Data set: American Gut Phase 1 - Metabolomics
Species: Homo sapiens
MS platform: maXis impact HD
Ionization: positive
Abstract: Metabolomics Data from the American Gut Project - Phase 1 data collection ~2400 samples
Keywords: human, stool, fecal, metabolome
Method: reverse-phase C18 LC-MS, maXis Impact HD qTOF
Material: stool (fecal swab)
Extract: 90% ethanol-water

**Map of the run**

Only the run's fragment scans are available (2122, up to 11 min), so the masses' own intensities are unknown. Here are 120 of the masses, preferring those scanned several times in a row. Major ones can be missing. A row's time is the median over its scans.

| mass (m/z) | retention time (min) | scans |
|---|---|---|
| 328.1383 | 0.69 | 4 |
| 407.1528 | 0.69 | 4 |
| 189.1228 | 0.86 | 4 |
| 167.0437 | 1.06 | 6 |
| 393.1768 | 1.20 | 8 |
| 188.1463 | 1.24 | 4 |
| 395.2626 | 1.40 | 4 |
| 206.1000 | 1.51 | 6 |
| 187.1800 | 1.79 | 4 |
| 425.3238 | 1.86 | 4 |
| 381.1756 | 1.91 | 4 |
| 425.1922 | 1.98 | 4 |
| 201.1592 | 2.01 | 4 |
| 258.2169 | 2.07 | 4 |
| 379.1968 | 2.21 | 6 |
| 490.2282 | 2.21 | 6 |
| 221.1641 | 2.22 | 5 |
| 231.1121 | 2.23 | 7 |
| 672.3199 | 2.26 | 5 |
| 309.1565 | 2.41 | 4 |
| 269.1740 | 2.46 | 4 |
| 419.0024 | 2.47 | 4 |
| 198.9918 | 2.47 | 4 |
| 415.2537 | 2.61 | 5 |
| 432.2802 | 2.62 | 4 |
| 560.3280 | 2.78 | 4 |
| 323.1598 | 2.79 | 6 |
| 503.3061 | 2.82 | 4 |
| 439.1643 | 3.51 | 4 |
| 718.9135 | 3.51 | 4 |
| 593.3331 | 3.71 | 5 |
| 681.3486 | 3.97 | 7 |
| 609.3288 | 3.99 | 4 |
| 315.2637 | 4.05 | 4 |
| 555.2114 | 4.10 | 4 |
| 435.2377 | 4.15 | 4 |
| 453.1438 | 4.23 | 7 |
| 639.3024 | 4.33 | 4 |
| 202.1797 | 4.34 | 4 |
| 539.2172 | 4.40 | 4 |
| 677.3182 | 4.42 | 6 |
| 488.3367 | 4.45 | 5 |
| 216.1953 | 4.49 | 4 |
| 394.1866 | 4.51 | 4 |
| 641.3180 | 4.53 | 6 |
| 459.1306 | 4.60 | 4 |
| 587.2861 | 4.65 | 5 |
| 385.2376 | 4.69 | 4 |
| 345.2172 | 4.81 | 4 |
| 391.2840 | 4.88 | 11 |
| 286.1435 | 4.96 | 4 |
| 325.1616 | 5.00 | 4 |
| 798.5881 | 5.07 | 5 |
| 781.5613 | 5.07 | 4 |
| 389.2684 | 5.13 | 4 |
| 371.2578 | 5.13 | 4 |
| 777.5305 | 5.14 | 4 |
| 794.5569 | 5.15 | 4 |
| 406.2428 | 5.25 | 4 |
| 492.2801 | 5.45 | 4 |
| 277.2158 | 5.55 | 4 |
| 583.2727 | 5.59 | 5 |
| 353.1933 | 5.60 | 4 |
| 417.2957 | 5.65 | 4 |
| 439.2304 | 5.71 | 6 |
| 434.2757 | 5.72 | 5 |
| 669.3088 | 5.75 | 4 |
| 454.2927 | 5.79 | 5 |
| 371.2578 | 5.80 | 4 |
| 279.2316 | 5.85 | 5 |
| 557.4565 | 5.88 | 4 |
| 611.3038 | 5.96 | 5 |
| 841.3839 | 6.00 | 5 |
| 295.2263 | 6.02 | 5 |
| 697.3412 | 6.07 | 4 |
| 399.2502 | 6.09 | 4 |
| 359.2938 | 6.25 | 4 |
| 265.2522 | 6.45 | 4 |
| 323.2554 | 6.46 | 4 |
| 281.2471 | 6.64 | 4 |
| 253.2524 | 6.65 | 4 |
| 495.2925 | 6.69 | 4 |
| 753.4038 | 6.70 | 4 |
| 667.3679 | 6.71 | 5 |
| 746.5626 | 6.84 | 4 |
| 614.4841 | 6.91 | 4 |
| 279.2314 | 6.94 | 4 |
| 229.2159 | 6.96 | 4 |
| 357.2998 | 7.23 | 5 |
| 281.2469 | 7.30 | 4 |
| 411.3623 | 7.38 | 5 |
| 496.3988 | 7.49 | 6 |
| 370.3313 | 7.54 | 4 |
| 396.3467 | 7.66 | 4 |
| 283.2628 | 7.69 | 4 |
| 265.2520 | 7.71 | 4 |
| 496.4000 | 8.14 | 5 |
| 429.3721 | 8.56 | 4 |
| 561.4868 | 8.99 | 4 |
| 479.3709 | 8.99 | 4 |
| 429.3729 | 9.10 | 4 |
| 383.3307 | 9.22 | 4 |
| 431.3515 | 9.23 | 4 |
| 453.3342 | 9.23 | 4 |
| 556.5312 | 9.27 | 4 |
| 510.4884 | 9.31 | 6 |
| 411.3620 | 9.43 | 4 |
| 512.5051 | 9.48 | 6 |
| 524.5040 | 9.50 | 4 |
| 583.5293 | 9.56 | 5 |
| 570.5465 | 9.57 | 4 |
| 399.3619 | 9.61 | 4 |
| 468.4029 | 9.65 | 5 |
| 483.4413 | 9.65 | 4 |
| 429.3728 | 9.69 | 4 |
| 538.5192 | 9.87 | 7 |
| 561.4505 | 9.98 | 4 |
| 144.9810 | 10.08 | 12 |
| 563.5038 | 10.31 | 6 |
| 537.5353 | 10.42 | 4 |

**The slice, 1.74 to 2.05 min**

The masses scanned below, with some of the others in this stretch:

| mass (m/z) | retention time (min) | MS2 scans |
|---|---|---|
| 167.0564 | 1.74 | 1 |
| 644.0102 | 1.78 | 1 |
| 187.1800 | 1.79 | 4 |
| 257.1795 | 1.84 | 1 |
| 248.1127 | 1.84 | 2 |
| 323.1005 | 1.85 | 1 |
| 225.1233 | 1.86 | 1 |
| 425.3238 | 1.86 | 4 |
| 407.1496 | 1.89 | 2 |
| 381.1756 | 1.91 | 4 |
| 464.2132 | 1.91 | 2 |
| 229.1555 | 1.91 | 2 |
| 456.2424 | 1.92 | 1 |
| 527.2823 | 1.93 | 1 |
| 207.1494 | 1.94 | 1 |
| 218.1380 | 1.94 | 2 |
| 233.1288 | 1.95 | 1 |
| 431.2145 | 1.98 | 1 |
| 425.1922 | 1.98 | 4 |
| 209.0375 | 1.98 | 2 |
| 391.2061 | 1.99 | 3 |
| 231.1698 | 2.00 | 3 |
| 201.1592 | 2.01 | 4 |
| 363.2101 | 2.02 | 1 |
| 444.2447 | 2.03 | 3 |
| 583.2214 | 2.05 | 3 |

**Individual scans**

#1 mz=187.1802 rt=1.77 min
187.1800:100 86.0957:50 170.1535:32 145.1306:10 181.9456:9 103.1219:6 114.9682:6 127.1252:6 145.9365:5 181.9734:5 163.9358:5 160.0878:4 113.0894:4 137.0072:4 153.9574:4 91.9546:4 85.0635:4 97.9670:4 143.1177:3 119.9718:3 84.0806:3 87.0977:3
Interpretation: Losses from the precursor: NH3 to 170.1535. Fragment formulas: 170.1535 C10H20NO+, 86.0957 C5H12N+. Tentatively C5:0 Cadaverine, CCCCC(=O)NCCCCCN or a related isomer (C10H22N2O, [M+H]+). The candidate was generated in silico.

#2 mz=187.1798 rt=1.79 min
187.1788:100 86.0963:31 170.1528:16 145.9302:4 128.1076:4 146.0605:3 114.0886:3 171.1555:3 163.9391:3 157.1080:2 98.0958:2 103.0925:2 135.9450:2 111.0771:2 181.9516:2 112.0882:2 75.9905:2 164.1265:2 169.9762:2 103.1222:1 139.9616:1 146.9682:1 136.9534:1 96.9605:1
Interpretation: Losses from the precursor: NH3 to 170.1528. Likely formula C10H22N2O ([M+H]+, ion C10H23N2O+). This scan alone may not settle the call.
Ranked candidates for C10H22N2O [M+H]+:
- C5:0 Cadaverine, CCCCC(=O)NCCCCCN (in silico): 0.12
- something else: 0.88

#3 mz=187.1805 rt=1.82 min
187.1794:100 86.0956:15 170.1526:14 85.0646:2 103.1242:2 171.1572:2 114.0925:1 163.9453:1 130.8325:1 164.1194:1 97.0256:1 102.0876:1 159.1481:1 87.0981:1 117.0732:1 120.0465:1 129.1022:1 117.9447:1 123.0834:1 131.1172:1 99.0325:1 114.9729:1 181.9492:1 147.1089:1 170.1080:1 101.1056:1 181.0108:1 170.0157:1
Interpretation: Losses from the precursor: NH3 to 170.1526. Likely formula C10H22N2O ([M+H]+, ion C10H23N2O+). This scan alone may not settle the call.
Ranked candidates for C10H22N2O [M+H]+:
- C5:0 Cadaverine, CCCCC(=O)NCCCCCN (in silico): 0.12
- something else: 0.88

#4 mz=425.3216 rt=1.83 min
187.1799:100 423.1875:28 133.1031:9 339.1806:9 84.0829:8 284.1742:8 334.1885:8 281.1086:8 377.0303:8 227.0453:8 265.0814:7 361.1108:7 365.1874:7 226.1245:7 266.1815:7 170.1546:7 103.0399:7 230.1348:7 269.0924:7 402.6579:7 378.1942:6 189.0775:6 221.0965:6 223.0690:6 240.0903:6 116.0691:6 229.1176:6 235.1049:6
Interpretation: Low-mass fragments fit 170.1546 C10H20NO+, 116.0691 C5H10NO2+.

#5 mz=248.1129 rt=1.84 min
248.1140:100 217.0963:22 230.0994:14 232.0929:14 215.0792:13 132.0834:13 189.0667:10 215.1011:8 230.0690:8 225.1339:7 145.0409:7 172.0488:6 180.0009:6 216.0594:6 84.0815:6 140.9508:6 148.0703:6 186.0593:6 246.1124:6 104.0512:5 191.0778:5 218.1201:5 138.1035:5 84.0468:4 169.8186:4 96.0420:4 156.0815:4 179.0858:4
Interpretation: Low-mass fragments fit 84.0815 C5H10N+. Commonly read as 84.0815 (lysine or pipecolate immonium), though other structures fit.

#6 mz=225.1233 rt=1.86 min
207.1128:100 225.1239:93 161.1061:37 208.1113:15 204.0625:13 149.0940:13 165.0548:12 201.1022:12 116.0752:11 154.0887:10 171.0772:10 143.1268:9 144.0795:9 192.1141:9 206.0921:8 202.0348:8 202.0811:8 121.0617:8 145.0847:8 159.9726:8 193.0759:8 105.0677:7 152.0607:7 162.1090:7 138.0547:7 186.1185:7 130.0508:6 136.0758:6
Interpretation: Losses from the precursor: H2O to 207.1128, CH2O2 + H2O to 161.1061. Likely formula C11H16N2O3 ([M+H]+, ion C11H17N2O3+).
Ranked candidates for C11H16N2O3 [M+H]+:
- Nifenalol, CC(C)NCC(O)c1ccc([N+](=O)[O-])cc1: 0.11
- something else: 0.89

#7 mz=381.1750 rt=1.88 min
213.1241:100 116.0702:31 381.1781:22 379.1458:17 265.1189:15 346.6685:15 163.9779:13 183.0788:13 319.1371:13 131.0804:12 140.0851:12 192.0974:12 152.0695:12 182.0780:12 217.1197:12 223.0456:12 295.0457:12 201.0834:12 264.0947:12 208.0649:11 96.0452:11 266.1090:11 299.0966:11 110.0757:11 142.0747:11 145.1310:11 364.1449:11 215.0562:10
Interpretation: Low-mass fragments fit 131.0804 C5H11N2O2+, 116.0702 C5H10NO2+, 96.0452 C5H6NO+.

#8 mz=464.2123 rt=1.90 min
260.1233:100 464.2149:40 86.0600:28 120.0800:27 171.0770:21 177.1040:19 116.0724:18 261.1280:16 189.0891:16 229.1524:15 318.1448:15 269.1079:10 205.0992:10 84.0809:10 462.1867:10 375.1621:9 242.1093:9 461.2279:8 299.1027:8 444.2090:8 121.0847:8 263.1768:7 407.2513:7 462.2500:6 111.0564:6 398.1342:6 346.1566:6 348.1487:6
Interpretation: Low-mass fragments fit 120.0800 C8H10N+, 86.0600 C4H8NO+, 84.0809 C5H10N+. Commonly read as 120.0800 (phenylalanine immonium), though other structures fit.

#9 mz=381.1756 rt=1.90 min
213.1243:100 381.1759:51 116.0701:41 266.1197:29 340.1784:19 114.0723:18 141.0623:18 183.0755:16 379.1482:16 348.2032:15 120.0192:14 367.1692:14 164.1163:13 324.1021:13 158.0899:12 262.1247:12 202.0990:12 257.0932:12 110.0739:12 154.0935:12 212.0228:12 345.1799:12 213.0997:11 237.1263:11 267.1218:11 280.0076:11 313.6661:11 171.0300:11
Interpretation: Peaks explained: 183.0755 C8H11N2O3+, 116.0701 C5H10NO2+. Tentative composition C17H25N4O6+.
Ranked candidates for C17H24N4O6 [M+H]+:
- O=C1CCC(C(=O)NCC(=O)N2CCCC2C(=O)N2CCCC2C(=O)O)N1 (in silico): 0.11
- something else: 0.89

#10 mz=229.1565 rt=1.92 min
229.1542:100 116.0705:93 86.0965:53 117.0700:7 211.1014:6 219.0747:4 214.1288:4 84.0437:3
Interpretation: Low-mass fragments fit 116.0705 C5H10NO2+, 86.0965 C5H12N+. Commonly read as 86.0965 (leucine or isoleucine immonium), though other structures fit.

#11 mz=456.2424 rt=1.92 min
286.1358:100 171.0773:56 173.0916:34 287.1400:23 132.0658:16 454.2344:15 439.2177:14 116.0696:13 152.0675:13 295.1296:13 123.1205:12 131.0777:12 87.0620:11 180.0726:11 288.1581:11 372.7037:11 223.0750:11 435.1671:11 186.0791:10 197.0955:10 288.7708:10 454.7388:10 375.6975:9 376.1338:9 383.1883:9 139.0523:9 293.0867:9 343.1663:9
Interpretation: Low-mass fragments fit 132.0658 C5H10NO3+, 116.0696 C5H10NO2+.

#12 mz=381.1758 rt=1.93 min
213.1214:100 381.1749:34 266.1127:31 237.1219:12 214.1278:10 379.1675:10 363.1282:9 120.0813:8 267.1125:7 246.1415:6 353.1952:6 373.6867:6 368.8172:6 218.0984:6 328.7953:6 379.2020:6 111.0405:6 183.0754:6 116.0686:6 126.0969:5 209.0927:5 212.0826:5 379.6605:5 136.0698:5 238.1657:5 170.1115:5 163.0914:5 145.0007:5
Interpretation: Tentative composition C17H25N4O6+.

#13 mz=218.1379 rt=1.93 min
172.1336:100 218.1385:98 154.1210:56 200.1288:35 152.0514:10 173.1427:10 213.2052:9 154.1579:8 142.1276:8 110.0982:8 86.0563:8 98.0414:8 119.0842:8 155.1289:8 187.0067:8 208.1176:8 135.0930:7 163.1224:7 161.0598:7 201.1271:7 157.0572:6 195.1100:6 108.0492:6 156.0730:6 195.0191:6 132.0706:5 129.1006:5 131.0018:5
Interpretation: Assigned ions: 200.1288 C10H18NO3+, 172.1336 C9H18NO2+, 119.0842 C9H11+. Composition C10H20NO4+; not identified further.

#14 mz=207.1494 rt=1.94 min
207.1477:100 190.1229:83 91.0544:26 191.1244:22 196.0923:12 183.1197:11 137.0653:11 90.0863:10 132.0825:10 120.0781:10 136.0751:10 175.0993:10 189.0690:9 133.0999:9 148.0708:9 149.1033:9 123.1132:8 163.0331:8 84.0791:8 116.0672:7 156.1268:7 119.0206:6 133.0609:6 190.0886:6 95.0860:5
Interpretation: Losses from the precursor: NH3 to 190.1229. Fragments: 190.1229 C12H16NO+, 136.0751 C8H10NO+, 133.0999 C10H13+, 91.0544 C7H7+. Likely formula C12H18N2O ([M+H]+, ion C12H19N2O+).

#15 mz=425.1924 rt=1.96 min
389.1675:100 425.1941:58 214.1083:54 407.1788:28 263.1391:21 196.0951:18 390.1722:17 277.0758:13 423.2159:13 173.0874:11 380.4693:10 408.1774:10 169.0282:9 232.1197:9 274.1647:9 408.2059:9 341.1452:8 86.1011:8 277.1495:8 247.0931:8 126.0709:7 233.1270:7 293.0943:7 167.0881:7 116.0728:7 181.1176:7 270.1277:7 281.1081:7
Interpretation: Assigned ions: 407.1788 C21H23N6O3+, 274.1647 C14H20N5O+, 263.1391 C14H19N2O3+, 214.1083 C11H12N5+. Tentative composition C21H25N6O4+.

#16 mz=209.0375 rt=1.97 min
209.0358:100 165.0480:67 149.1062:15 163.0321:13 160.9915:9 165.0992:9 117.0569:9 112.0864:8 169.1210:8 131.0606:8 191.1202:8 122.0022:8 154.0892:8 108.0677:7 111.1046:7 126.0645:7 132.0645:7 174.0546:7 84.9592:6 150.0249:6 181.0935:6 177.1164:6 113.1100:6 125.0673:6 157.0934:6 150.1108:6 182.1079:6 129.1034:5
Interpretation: Losses from the precursor: CO2 to 165.0480, CH2O2 to 163.0321. Fragment formulas: 165.0480 C8H9N2S+, 163.0321 C8H7N2S+, 131.0606 C8H7N2+. Likely formula C9H8N2O2S ([M+H]+, ion C9H9N2O2S+).
Ranked candidates for C9H8N2O2S [M+H]+:
- Cc1cc2nc(N)sc2cc1C(=O)O (in silico): 0.05
- Cc1cc2sc(N)nc2cc1C(=O)O (in silico): 0.05
- something else: 0.90

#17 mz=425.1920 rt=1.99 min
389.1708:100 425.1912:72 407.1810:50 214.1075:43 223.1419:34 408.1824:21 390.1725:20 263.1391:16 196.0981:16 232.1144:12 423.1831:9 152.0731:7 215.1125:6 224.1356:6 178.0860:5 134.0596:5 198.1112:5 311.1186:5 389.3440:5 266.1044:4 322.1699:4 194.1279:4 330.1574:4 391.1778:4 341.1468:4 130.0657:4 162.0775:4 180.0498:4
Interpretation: Assigned ions: 407.1810 C20H27N2O7+, 389.1708 C20H25N2O6+. Likely formula C20H28N2O8 ([M+H]+, ion C20H29N2O8+).
Ranked candidates for C20H28N2O8 [M+H]+:
- O=C(O)C(Cc1ccccc1)NC(=O)C1CCCN1CC(=O)C(O)C(O)C(O)CO (in silico): 0.18
- O=C(O)C(Cc1ccccc1)NC(=O)C1CCCN1CC1(O)OC(CO)C(O)C1O (in silico): 0.06
- something else: 0.76

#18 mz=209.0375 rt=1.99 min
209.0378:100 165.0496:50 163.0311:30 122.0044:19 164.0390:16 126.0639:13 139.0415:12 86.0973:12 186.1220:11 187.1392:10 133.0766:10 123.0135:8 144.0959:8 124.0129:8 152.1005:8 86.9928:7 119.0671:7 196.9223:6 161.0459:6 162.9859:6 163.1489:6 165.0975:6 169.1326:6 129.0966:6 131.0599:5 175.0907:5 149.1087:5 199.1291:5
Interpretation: Losses from the precursor: CH2O2 to 163.0311. Fragments: 163.0311 C8H7N2S+, 133.0766 C8H9N2+, 131.0599 C8H7N2+, 122.0044 C6H4NS+. Tentative composition C9H9N2O2S+.

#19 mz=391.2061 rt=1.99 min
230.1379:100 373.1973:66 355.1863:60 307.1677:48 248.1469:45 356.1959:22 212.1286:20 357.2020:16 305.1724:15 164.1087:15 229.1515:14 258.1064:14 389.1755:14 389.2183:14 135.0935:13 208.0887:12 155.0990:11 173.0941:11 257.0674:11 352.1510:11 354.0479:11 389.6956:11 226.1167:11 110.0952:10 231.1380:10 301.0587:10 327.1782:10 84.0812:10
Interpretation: Losses from the precursor: 2 H2O to 355.1863, C6H10O5 to 229.1515. Low-mass fragments fit 84.0812 C5H10N+.

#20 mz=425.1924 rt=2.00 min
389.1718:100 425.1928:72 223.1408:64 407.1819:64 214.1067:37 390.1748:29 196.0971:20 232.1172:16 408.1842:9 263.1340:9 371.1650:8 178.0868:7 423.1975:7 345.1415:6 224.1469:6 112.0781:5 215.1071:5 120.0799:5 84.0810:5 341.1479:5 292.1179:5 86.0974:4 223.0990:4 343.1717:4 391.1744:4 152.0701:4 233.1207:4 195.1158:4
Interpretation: Losses from the precursor: H2O to 407.1819, 2 H2O to 389.1718. Assigned ions: 407.1819 C21H23N6O3+, 389.1718 C21H21N6O2+. Tentative composition C21H25N6O4+.

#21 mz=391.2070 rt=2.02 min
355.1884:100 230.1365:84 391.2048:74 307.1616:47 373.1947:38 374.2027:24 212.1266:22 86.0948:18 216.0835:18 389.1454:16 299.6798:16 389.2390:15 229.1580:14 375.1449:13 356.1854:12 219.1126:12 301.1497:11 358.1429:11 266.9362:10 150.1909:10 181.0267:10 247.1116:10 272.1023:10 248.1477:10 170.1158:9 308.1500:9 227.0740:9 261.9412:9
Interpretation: Losses from the precursor: H2O to 373.1947. Tentative composition C17H31N2O8+. This scan alone may not settle the call.

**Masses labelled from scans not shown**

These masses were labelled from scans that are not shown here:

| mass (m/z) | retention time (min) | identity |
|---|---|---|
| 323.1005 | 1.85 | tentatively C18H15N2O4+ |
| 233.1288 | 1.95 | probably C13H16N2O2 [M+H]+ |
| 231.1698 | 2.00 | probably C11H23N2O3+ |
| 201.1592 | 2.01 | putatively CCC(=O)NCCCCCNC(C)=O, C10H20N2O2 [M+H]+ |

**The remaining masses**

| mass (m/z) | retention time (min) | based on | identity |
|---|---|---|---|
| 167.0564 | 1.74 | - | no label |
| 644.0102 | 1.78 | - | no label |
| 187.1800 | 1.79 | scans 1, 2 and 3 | tentatively C5:0 Cadaverine or an isomer, C10H22N2O [M+H]+ |
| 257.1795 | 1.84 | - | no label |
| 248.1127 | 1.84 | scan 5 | no label |
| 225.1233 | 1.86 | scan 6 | probably C11H16N2O3 [M+H]+ |
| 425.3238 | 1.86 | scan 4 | no label |
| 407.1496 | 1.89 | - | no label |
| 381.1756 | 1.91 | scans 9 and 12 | tentatively C17H25N4O6+ |
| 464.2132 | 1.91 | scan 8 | no label |
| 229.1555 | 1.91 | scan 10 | no label |
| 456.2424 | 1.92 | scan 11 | no label |
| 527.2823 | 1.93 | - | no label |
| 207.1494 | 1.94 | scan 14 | probably C12H18N2O [M+H]+ |
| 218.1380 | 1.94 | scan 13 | C10H20NO4+ |
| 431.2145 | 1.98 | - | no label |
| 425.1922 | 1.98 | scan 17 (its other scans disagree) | probably C20H28N2O8 [M+H]+ |
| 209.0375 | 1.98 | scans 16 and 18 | probably C9H8N2O2S [M+H]+ |
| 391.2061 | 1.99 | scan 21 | tentatively C17H31N2O8+ |
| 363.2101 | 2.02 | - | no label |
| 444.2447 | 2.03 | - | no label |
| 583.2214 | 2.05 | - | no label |